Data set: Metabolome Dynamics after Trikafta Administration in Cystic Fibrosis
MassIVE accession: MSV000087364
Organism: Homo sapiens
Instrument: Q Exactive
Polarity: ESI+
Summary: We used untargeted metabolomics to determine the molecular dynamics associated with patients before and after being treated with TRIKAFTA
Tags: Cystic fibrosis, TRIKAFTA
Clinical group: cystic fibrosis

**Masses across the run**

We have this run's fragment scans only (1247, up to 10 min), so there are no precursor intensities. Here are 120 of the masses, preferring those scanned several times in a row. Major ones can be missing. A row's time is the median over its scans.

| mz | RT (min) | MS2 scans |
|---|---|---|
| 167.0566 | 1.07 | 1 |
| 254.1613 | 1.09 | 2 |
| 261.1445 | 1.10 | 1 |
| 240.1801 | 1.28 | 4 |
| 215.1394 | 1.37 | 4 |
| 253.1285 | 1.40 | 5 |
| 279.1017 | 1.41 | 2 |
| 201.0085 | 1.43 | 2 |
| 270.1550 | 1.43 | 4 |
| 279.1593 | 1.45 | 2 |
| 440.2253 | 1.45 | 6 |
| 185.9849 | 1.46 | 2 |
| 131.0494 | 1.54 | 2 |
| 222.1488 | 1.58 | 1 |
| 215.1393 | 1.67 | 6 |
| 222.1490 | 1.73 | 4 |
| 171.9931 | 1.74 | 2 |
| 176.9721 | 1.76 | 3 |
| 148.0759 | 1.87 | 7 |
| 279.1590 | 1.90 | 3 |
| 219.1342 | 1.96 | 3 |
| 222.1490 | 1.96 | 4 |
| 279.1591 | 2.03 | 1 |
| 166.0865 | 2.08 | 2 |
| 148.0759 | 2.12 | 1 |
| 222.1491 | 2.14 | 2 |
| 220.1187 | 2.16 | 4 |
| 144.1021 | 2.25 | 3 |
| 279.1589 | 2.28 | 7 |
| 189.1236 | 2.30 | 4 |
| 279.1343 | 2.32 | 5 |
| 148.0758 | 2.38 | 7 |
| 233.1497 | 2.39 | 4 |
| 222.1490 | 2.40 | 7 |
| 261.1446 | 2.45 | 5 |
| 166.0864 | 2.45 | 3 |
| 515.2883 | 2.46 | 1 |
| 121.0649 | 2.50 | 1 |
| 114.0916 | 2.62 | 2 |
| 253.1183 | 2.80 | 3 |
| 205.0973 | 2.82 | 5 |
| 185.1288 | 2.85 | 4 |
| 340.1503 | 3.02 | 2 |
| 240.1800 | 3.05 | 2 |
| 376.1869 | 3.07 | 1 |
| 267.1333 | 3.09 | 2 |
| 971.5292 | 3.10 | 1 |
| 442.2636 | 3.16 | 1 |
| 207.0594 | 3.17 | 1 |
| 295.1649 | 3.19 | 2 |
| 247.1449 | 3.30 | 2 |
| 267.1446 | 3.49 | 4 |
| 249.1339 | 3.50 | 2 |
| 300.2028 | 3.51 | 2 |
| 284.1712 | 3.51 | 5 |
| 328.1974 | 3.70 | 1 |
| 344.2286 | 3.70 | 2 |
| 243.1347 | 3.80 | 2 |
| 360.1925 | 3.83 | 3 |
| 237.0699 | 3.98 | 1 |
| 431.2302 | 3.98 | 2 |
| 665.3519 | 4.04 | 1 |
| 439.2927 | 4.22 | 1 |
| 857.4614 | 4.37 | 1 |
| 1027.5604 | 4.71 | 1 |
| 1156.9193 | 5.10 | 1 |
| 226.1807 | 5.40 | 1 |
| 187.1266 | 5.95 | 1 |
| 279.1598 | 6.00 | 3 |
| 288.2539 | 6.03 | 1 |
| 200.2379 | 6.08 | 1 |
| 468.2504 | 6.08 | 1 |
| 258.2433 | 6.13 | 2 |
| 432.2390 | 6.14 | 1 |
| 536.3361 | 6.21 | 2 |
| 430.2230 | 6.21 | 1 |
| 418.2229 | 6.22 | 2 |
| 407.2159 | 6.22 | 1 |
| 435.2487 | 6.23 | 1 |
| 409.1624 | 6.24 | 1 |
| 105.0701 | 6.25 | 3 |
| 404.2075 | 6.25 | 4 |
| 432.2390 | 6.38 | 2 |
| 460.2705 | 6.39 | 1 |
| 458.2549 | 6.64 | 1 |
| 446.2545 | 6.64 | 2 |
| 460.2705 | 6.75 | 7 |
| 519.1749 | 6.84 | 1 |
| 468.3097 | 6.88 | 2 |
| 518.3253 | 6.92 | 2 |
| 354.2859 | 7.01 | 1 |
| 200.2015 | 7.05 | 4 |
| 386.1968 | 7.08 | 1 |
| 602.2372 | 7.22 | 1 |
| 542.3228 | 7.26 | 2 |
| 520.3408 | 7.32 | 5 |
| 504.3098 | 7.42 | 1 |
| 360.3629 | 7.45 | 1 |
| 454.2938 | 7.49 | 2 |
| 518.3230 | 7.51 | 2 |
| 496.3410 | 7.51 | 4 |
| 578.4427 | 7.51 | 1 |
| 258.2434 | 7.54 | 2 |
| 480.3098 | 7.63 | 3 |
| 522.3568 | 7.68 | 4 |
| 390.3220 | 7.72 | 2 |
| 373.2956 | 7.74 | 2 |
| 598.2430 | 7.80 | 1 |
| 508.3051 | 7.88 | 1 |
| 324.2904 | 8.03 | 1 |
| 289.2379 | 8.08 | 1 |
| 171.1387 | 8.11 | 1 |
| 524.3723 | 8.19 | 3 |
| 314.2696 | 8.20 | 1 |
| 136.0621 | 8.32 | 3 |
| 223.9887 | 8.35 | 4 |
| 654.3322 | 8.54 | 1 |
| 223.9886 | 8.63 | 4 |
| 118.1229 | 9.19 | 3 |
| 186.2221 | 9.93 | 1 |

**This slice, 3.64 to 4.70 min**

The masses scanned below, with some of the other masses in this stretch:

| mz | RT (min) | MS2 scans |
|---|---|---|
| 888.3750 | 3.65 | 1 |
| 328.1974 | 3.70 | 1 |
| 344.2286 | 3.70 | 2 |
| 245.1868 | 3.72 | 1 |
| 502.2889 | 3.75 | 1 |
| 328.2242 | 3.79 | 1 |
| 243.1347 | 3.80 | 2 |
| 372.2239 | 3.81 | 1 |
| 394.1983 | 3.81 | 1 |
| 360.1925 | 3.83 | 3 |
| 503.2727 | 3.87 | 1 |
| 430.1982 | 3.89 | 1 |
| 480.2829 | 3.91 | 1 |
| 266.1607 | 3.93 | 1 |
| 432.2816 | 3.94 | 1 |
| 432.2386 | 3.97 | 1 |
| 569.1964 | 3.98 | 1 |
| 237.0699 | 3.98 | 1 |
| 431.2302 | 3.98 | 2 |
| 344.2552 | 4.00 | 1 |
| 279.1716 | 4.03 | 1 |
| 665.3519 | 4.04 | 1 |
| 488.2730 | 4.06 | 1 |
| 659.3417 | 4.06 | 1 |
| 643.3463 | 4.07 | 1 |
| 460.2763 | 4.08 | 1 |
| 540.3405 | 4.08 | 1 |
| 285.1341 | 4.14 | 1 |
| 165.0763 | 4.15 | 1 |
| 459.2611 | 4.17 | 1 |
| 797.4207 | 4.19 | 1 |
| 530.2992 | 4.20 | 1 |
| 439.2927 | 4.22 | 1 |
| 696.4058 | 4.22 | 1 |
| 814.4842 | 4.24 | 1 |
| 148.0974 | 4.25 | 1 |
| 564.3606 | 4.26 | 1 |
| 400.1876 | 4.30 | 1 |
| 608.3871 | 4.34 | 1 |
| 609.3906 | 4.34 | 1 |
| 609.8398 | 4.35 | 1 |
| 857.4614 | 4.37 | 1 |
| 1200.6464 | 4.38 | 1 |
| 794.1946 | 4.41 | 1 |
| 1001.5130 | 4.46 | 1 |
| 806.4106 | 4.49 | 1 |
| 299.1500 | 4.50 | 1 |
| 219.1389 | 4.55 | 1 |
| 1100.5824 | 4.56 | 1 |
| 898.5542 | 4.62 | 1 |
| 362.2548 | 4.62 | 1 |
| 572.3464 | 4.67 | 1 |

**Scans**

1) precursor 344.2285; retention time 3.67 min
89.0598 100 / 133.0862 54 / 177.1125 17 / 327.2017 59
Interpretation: heptaethylene glycol, OCCOCCOCCOCCOCCOCCOCCO; C14H30O8, [M+NH4]+. No standard was run. (p = 0.96). Likely class: Organooxygen compounds.
Chance of each structure for C14H30O8 [M+NH4]+:
  heptaethylene glycol, OCCOCCOCCOCCOCCOCCOCCO (96%)
  none of these (4%)
Annotated peaks:
  327.2017 C14H31O8+ (NH3 lost)
  177.1125 C8H17O4+ (*CCOCCOCCOCCO)
  133.0862 C6H13O3+ (*CCOCCOCCO)
  89.0598 C4H9O2+ (*CCOCCO)

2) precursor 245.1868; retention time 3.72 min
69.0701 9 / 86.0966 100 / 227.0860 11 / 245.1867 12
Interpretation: Ion C12H25N2O3+, likely [M+H]+ of C12H24N2O3; structure open. (p = 0.99). Likely class: Carboxylic acids and derivatives.
Chance of each structure for C12H24N2O3 [M+H]+:
  Isoleucylisoleucine, CCC(C)C(N)C(=O)NC(C(=O)O)C(C)CC (6%)
  Leucylleucine, CC(C)CC(N)C(=O)NC(CC(C)C)C(=O)O (5%)
  H-Leu-Ile-OH, CCC(C)C(NC(=O)C(N)CC(C)C)C(=O)O (5%)
  H-Ile-Leu-OH, CCC(C)C(N)C(=O)NC(CC(C)C)C(=O)O (4%)
  none of these (80%)
Annotated peaks:
  245.1867 precursor
  86.0966 C5H12N+
  69.0701 C5H9+

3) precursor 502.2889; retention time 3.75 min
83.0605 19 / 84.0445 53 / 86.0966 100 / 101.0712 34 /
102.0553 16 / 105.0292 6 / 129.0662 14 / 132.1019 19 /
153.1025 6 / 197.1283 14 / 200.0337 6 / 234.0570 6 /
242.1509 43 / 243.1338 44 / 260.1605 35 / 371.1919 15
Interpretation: Ion C22H40N5O8+, likely [M+H]+ of C22H39N5O8; structure open. (p = 0.76).
Annotated peaks:
  371.1919 C16H27N4O6+
  260.1605 C11H22N3O4+
  243.1338 C11H19N2O4+
  242.1509 C11H20N3O3+
  200.0337 C11H6NO3+
  197.1283 C10H17N2O2+
  153.1025 C8H13N2O+
  132.1019 C6H14NO2+
  129.0662 C5H9N2O2+
  105.0292 C2H5N2O3+
  102.0553 C4H8NO2+
  101.0712 C4H9N2O+
  86.0966 C5H12N+
  84.0445 C4H6NO+
  83.0605 C4H7N2+

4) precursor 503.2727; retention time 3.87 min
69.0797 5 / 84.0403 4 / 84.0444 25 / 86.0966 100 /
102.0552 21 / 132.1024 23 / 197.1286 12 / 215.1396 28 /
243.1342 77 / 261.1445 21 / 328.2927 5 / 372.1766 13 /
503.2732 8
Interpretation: [M+H]+ of C22H38N4O9; a weak lead is CC(C)CC(N)C(=O)NC(CCC(=O)O)C(=O)NC(CCC(=O)O)C(=O)NC(CC(C)C)C(=O)O or something close to it. (p = 0.52). Likely class: Polypeptides.
Chance of each structure for C22H38N4O9 [M+H]+:
  CC(C)CC(N)C(=O)NC(CCC(=O)O)C(=O)NC(CCC(=O)O)C(=O)NC(CC(C)C)C(=O)O (34%)
  none of these (66%)
Annotated peaks:
  503.2732 precursor
  372.1766 C16H26N3O7+
  261.1445 C11H21N2O5+
  243.1342 C11H19N2O4+
  215.1396 C10H19N2O3+
  197.1286 C10H17N2O2+
  132.1024 C6H14NO2+
  102.0552 C4H8NO2+
  86.0966 C5H12N+
  84.0444 C4H6NO+

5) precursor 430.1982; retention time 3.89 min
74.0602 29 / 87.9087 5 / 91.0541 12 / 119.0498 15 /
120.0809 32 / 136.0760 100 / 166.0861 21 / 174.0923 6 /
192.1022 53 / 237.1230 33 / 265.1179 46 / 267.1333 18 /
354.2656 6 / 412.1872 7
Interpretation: Likely Tyr-Thr-Phe, CC(O)C(NC(=O)C(N)Cc1ccc(O)cc1)C(=O)NC(Cc1ccccc1)C(=O)O or a close isomer (C22H27N3O6, [M+H]+). (p = 0.75). Likely class: Carboxylic acids and derivatives.
Annotated peaks:
  412.1872 C22H26N3O5+ (H2O lost)
  267.1333 C13H19N2O4+
  265.1179 C13H17N2O4+
  237.1230 C12H17N2O3+
  192.1022 C11H14NO2+
  174.0923 C11H12NO+
  166.0861 C9H12NO2+
  136.0760 C8H10NO+
  120.0809 C8H10N+
  119.0498 C8H7O+
  91.0541 C7H7+
  74.0602 C3H8NO+

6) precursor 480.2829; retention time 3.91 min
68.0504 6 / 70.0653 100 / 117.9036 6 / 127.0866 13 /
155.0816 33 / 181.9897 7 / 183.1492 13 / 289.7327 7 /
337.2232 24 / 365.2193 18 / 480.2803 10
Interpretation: Small ions: 155.0816 C7H11N2O2+, 127.0866 C6H11N2O+, 70.0653 C4H8N+. Possible markers: 70.0653 (proline immonium). Ranked ion formulas (unconfirmed): C23H38N5O6+, score 0.23.

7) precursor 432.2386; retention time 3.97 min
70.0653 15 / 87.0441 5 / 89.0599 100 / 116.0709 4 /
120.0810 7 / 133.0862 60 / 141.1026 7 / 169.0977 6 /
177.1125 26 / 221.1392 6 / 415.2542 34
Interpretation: Small ions: 169.0977 C8H13N2O2+, 141.1026 C7H13N2O+, 133.0862 C6H13O3+, 120.0810 C8H10N+, 89.0599 C4H9O2+, 87.0441 C4H7O2+, 70.0653 C4H8N+. Possible markers: 133.0862 (polyethylene glycol unit), 89.0599 (polyethylene glycol unit).

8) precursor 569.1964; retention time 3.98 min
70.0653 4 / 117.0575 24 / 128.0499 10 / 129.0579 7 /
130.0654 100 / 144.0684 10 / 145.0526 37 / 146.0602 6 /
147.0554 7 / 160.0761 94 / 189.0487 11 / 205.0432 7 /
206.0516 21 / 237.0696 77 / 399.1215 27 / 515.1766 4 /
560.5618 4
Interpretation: Small ions: 130.0654 C9H8N+, 128.0499 C9H6N+. Possible markers: 130.0654 (indole methylene). Ranked ion formulas (unconfirmed): C29H33N2O8S+, score 0.28.

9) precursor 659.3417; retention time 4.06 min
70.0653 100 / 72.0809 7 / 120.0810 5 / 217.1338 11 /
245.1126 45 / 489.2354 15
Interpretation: Likely CC(NC(=O)C(N)C(C)C)C(=O)N1CCCC1C(=O)NC(Cc1ccccc1)C(=O)N1CCCC1C(=O)NC(CCC(=O)O)C(=O)O or a close isomer (C32H46N6O9, [M+H]+). (p = 0.74). Likely class: Carboxylic acids and derivatives.
Annotated peaks:
  489.2354 C24H33N4O7+
  217.1338 C13H17N2O+
  120.0810 C8H10N+
  72.0809 C4H10N+
  70.0653 C4H8N+

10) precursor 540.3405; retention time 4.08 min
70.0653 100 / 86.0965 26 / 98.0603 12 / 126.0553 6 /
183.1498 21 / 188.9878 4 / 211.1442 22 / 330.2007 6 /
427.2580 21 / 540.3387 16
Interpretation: [M+H]+ of C26H45N5O7; a weak lead is CCC(C)C(N)C(=O)N1CCCC1C(=O)N1CCCC1C(=O)NC(CC(C)C)C(=O)NC(C(=O)O)C(C)O or something close to it. (p = 0.52). Likely class: Polypeptides.
Chance of each structure for C26H45N5O7 [M+H]+:
  CCC(C)C(N)C(=O)N1CCCC1C(=O)N1CCCC1C(=O)NC(CC(C)C)C(=O)NC(C(=O)O)C(C)O (28%)
  CCC(C)C(N)C(=O)N1CCCC1C(=O)N1CCCC1C(=O)NC(C(=O)NC(C(=O)O)C(C)O)C(C)CC (in silico) (3%)
  CC(C)CC(N)C(=O)N1CCCC1C(=O)N1CCCC1C(=O)NC(CC(C)C)C(=O)NC(C(=O)O)C(C)O (in silico) (3%)
  none of these (66%)
Annotated peaks:
  540.3387 precursor
  211.1442 C11H19N2O2+
  183.1498 C10H19N2O+
  126.0553 C6H8NO2+
  98.0603 C5H8NO+
  86.0965 C5H12N+
  70.0653 C4H8N+

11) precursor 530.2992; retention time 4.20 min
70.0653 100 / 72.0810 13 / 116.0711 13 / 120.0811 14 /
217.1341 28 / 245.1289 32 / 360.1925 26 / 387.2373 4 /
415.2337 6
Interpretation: Ion C27H40N5O6+, likely [M+H]+ of C27H39N5O6; structure open. (p = 0.89). Likely class: Polypeptides.
Annotated peaks:
  415.2337 C22H31N4O4+
  360.1925 C19H26N3O4+
  245.1289 C14H17N2O2+
  217.1341 C13H17N2O+
  120.0811 C8H10N+
  116.0711 C5H10NO2+
  72.0810 C4H10N+
  70.0653 C4H8N+

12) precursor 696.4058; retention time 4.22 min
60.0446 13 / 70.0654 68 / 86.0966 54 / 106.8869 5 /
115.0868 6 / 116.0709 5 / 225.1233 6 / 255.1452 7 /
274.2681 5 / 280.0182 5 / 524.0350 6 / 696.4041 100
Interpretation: Ion C31H54N9O9+, likely [M+H]+ of C31H53N9O9; structure open. (p = 0.88). Likely class: Polypeptides. This scan alone may not settle the call.
Annotated peaks:
  696.4041 precursor
  225.1233 C11H17N2O3+
  116.0709 C5H10NO2+
  115.0868 C5H11N2O+
  86.0966 C5H12N+
  70.0654 C4H8N+
  60.0446 C2H6NO+

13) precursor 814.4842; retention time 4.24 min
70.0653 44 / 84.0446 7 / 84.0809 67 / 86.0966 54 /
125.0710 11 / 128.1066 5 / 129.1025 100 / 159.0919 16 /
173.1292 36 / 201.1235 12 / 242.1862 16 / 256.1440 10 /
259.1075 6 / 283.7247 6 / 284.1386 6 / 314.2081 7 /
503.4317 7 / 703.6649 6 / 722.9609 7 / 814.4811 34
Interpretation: Small ions: 173.1292 C8H17N2O2+, 159.0919 C10H11N2+, 129.1025 C6H13N2O+, 125.0710 C6H9N2O+, 86.0966 C5H12N+, 84.0809 C5H10N+, 84.0446 C4H6NO+, 70.0653 C4H8N+. Possible markers: 159.0919 (tryptophan immonium), 86.0966 (leucine or isoleucine immonium), 84.0809 (lysine or pipecolate immonium).

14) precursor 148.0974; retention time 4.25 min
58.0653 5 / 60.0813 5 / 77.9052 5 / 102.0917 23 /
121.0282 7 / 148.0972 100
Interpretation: Composition C6H14NO3+; not identified further. (p = 0.99). Likely class: Carboxylic acids and derivatives.
Annotated peaks:
  148.0972 precursor
  102.0917 C5H12NO+ (CH2O2 lost)
  60.0813 C3H10N+ (C3H4O3 lost)
  58.0653 C3H8N+ (C3H6O3 lost)

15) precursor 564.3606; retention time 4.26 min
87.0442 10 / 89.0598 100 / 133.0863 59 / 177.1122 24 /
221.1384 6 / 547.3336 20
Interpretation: Neutral formula C24H50O13 ([M+NH4]+); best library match dodecaethylene glycol, SMILES OCCOCCOCCOCCOCCOCCOCCOCCOCCOCCOCCOCCO. Class: Organic oxygen compounds > Organooxygen compounds.
Annotated peaks:
  547.3336 C24H51O13+ (NH3 lost)
  221.1384 C10H21O5+ (*CCOCCOCCOCCOCCO)
  177.1122 C8H17O4+ (*CCOCCOCCOCCO)
  133.0863 C6H13O3+ (*CCOCCOCCO)
  89.0598 C4H9O2+ (*CCOCCO)
  87.0442 C4H7O2+

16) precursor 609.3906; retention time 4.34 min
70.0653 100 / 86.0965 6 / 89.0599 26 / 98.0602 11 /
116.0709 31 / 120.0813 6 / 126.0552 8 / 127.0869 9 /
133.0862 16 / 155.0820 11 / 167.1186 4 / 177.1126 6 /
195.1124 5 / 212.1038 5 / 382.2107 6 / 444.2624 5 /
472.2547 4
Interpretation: Ion formula probably C26H58NO14+. The selected precursor is its M+1 isotope peak. (p = 0.59)

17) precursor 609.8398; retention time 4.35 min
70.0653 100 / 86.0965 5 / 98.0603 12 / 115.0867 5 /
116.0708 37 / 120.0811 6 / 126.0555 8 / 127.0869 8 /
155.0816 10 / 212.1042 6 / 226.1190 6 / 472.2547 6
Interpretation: Small ions: 155.0816 C7H11N2O2+, 127.0869 C6H11N2O+, 126.0555 C6H8NO2+, 120.0811 C8H10N+, 116.0708 C5H10NO2+, 115.0867 C5H11N2O+, 98.0603 C5H8NO+, 70.0653 C4H8N+. Possible markers: 70.0653 (proline immonium).

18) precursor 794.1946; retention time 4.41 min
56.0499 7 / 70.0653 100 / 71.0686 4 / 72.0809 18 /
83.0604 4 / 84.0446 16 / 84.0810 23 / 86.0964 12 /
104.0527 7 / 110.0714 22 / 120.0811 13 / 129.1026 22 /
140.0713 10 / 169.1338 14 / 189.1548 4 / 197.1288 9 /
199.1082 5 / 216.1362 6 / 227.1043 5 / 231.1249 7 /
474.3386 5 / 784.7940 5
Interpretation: Small ions: 169.1338 C9H17N2O+, 140.0713 C7H10NO2+, 129.1026 C6H13N2O+, 120.0811 C8H10N+, 110.0714 C5H8N3+, 86.0964 C5H12N+, 84.0810 C5H10N+, 84.0446 C4H6NO+, 72.0809 C4H10N+, 70.0653 C4H8N+, 56.0499 C3H6N+. Possible markers: 110.0714 (histidine immonium), 84.0810 (lysine or pipecolate immonium), 84.0446 (glutamate or glutamine fragment).

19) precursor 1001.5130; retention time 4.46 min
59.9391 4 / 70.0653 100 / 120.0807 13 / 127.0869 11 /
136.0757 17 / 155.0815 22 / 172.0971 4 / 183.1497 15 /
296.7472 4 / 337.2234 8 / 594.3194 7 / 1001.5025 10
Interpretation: [M+H]+ of C50H68N10O12; a weak lead is CCC(C)C(NC(=O)C1CCCN1C(=O)CNC(=O)C1CCCN1C(=O)C(Cc1ccccc1)NC(=O)C1CCCN1C(=O)C(N)Cc1ccc(O)cc1)C(=O)N1CCCC1C(=O)NC(CC(N)=O)C(=O)O or something close to it. This scan alone may not settle the call. (p = 0.51).
Chance of each structure for C50H68N10O12 [M+H]+:
  CCC(C)C(NC(=O)C1CCCN1C(=O)CNC(=O)C1CCCN1C(=O)C(Cc1ccccc1)NC(=O)C1CCCN1C(=O)C(N)Cc1ccc(O)cc1)C(=O)N1CCCC1C(=O)NC(CC(N)=O)C(=O)O (33%)
  none of these (67%)
Annotated peaks:
  1001.5025 precursor
  183.1497 C10H19N2O+
  172.0971 C8H14NO3+
  155.0815 C7H11N2O2+
  136.0757 C8H10NO+
  127.0869 C6H11N2O+
  120.0807 C8H10N+
  70.0653 C4H8N+

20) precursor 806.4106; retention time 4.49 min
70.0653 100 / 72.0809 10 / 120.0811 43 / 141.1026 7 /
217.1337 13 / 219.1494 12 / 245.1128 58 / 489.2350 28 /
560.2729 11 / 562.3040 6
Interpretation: Likely CC(NC(=O)C(NC(=O)C(N)Cc1ccccc1)C(C)C)C(=O)N1CCCC1C(=O)NC(Cc1ccccc1)C(=O)N1CCCC1C(=O)NC(CCC(=O)O)C(=O)O or a close isomer (C41H55N7O10, [M+H]+). (p = 0.72). Likely class: Carboxylic acids and derivatives.
Annotated peaks:
  560.2729 C27H38N5O8+
  489.2350 C24H33N4O7+
  245.1128 C10H17N2O5+
  219.1494 C13H19N2O+
  217.1337 C13H17N2O+
  141.1026 C7H13N2O+
  120.0811 C8H10N+
  72.0809 C4H10N+
  70.0653 C4H8N+

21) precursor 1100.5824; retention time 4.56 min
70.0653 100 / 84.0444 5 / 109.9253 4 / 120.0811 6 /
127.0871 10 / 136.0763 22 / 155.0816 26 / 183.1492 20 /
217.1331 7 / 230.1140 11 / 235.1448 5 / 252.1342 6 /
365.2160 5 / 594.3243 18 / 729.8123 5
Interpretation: [M+H]+ of C55H77N11O13; a weak lead is CCC(C)C(NC(=O)C1CCCN1C(=O)CNC(=O)C1CCCN1C(=O)C(Cc1ccccc1)NC(=O)C1CCCN1C(=O)C(Cc1ccc(O)cc1)NC(=O)C(N)C(C)C)C(=O)N1CCCC1C(=O)NC(CC(N)=O)C(=O)O or something close to it. (p = 0.53). Likely class: Carboxylic acids and derivatives.
Annotated peaks:
  252.1342 C12H18N3O3+
  235.1448 C13H19N2O2+
  230.1140 C9H16N3O4+
  217.1331 C13H17N2O+
  183.1492 C10H19N2O+
  155.0816 C7H11N2O2+
  136.0763 C8H10NO+
  127.0871 C6H11N2O+
  120.0811 C8H10N+
  84.0444 C4H6NO+
  70.0653 C4H8N+

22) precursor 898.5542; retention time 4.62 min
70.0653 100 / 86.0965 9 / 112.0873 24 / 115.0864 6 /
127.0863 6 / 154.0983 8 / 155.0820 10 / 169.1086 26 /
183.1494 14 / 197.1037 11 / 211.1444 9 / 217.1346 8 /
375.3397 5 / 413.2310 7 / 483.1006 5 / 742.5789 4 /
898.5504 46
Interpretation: [M+H]+ of C44H71N11O9; a weak lead is CCC(C)C(NC(=O)C1CCCN1C(=O)C(Cc1ccccc1)NC(=O)C1CCCN1C(=O)CNC(=O)C(N)CCCN=C(N)N)C(=O)NC(CC(C)C)C(=O)NC(C(=O)O)C(C)C or something close to it. (p = 0.50). Likely class: Polypeptides.
Chance of each structure for C44H71N11O9 [M+H]+:
  CCC(C)C(NC(=O)C1CCCN1C(=O)C(Cc1ccccc1)NC(=O)C1CCCN1C(=O)CNC(=O)C(N)CCCN=C(N)N)C(=O)NC(CC(C)C)C(=O)NC(C(=O)O)C(C)C (15%)
  CCC(C)C(NC(=O)C(NC(=O)C1CCCN1C(=O)C(Cc1ccccc1)NC(=O)C1CCCN1C(=O)CNC(=O)C(N)CCCN=C(N)N)C(C)CC)C(=O)NC(C(=O)O)C(C)C (4%)
  CC(C)CC(NC(=O)C(CC(C)C)NC(=O)C1CCCN1C(=O)C(Cc1ccccc1)NC(=O)C1CCCN1C(=O)CNC(=O)C(N)CCCN=C(N)N)C(=O)NC(C(=O)O)C(C)C (in silico) (3%)
  none of these (78%)
Annotated peaks:
  898.5504 precursor
  413.2310 C21H29N6O3+
  217.1346 C13H17N2O+
  211.1444 C11H19N2O2+
  197.1037 C8H13N4O2+
  183.1494 C10H19N2O+
  169.1086 C7H13N4O+
  155.0820 C7H11N2O2+
  154.0983 C7H12N3O+
  127.0863 C6H11N2O+
  115.0864 C5H11N2O+
  112.0873 C5H10N3+
  86.0965 C5H12N+
  70.0653 C4H8N+

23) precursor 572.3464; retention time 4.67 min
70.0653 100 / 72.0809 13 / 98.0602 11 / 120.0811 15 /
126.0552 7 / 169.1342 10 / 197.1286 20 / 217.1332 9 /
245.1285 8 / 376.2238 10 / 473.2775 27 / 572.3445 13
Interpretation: [M+H]+ of C30H45N5O6; a weak lead is CC(C)CC(NC(=O)C(Cc1ccccc1)NC(=O)C1CCCN1C(=O)C1CCCN1C(=O)C(N)C(C)C)C(=O)O or something close to it. (p = 0.59). Likely class: Polypeptides.
Annotated peaks:
  572.3445 precursor
  473.2775 C25H37N4O5+ (C5H9NO lost)
  376.2238 C20H30N3O4+
  245.1285 C14H17N2O2+
  217.1332 C13H17N2O+
  197.1286 C10H17N2O2+
  169.1342 C9H17N2O+
  126.0552 C6H8NO2+
  120.0811 C8H10N+
  98.0602 C5H8NO+
  72.0809 C4H10N+
  70.0653 C4H8N+

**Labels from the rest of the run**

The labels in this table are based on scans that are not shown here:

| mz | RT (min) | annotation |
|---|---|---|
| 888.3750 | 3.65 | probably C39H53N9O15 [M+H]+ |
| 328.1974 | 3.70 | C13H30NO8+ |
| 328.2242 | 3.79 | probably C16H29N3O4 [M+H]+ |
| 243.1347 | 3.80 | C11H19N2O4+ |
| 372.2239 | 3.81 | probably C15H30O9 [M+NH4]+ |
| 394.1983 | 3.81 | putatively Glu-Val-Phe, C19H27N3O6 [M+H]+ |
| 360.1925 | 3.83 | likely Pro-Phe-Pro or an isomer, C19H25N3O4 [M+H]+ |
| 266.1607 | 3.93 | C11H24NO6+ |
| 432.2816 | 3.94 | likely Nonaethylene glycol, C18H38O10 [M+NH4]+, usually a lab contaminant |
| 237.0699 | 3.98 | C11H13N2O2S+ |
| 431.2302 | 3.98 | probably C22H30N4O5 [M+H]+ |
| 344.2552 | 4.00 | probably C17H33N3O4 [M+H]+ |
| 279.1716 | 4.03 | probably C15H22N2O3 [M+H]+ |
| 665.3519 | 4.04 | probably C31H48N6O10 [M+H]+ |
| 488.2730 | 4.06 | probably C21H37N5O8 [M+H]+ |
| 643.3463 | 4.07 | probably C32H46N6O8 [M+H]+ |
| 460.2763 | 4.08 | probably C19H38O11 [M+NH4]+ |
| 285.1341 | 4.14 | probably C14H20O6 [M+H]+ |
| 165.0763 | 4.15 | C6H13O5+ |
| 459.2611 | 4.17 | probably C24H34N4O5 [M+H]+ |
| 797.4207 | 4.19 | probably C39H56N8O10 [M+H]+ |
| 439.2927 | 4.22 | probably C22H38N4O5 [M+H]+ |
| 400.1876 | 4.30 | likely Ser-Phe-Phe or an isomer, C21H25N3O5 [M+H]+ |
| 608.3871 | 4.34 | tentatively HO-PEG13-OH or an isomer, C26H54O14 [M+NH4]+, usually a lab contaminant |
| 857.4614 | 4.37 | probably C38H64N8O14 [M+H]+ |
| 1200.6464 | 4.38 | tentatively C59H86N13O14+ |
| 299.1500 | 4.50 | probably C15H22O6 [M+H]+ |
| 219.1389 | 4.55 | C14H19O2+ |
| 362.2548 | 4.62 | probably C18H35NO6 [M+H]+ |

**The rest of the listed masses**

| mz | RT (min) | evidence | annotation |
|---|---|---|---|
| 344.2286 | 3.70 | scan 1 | heptaethylene glycol, C14H30O8 [M+NH4]+, usually a lab contaminant |
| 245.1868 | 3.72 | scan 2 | probably C12H24N2O3 [M+H]+ |
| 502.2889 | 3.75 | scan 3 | probably C22H39N5O8 [M+H]+ |
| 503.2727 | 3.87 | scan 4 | tentatively CC(C)CC(N)C(=O)NC(CCC(=O)O)C(=O)NC(CCC(=O)O)C(=O)NC(CC(C)C)C(=O)O or an isomer, C22H38N4O9 [M+H]+ |
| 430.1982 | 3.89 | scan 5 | likely Tyr-Thr-Phe or an isomer, C22H27N3O6 [M+H]+ |
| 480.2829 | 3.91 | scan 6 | unknown |
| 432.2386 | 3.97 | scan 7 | unknown |
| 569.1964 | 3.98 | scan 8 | unknown |
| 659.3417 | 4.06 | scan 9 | likely CC(NC(=O)C(N)C(C)C)C(=O)N1CCCC1C(=O)NC(Cc1ccccc1)C(=O)N1CCCC1C(=O)NC(CCC(=O)O)C(=O)O or an isomer, C32H46N6O9 [M+H]+ |
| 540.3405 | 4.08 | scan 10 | tentatively CCC(C)C(N)C(=O)N1CCCC1C(=O)N1CCCC1C(=O)NC(CC(C)C)C(=O)NC(C(=O)O)C(C)O or an isomer, C26H45N5O7 [M+H]+ |
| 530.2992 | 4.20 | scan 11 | probably C27H39N5O6 [M+H]+ |
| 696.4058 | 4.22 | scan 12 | probably C31H53N9O9 [M+H]+ |
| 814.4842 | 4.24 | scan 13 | unknown |
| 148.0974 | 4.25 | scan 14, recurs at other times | C6H14NO3+ (perhaps background, or a peak's tail) |
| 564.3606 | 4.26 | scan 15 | putatively dodecaethylene glycol, C24H50O13 [M+NH4]+, usually a lab contaminant |
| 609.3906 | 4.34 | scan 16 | perhaps an isotope peak of C26H58NO14+ |
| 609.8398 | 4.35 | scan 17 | unknown |
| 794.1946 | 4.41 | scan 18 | unknown |
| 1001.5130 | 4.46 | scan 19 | tentatively CCC(C)C(NC(=O)C1CCCN1C(=O)CNC(=O)C1CCCN1C(=O)C(Cc1ccccc1)NC(=O)C1CCCN1C(=O)C(N)Cc1ccc(O)cc1)C(=O)N1CCCC1C(=O)NC(CC(N)=O)C(=O)O or an isomer, C50H68N10O12 [M+H]+ |
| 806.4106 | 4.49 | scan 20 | likely CC(NC(=O)C(NC(=O)C(N)Cc1ccccc1)C(C)C)C(=O)N1CCCC1C(=O)NC(Cc1ccccc1)C(=O)N1CCCC1C(=O)NC(CCC(=O)O)C(=O)O or an isomer, C41H55N7O10 [M+H]+ |
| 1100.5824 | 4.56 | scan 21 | tentatively CCC(C)C(NC(=O)C1CCCN1C(=O)CNC(=O)C1CCCN1C(=O)C(Cc1ccccc1)NC(=O)C1CCCN1C(=O)C(Cc1ccc(O)cc1)NC(=O)C(N)C(C)C)C(=O)N1CCCC1C(=O)NC(CC(N)=O)C(=O)O or an isomer, C55H77N11O13 [M+H]+ |
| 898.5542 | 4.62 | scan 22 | tentatively CCC(C)C(NC(=O)C1CCCN1C(=O)C(Cc1ccccc1)NC(=O)C1CCCN1C(=O)CNC(=O)C(N)CCCN=C(N)N)C(=O)NC(CC(C)C)C(=O)NC(C(=O)O)C(C)C or an isomer, C44H71N11O9 [M+H]+ |
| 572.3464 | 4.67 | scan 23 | tentatively CC(C)CC(NC(=O)C(Cc1ccccc1)NC(=O)C1CCCN1C(=O)C1CCCN1C(=O)C(N)C(C)C)C(=O)O or an isomer, C30H45N5O6 [M+H]+ |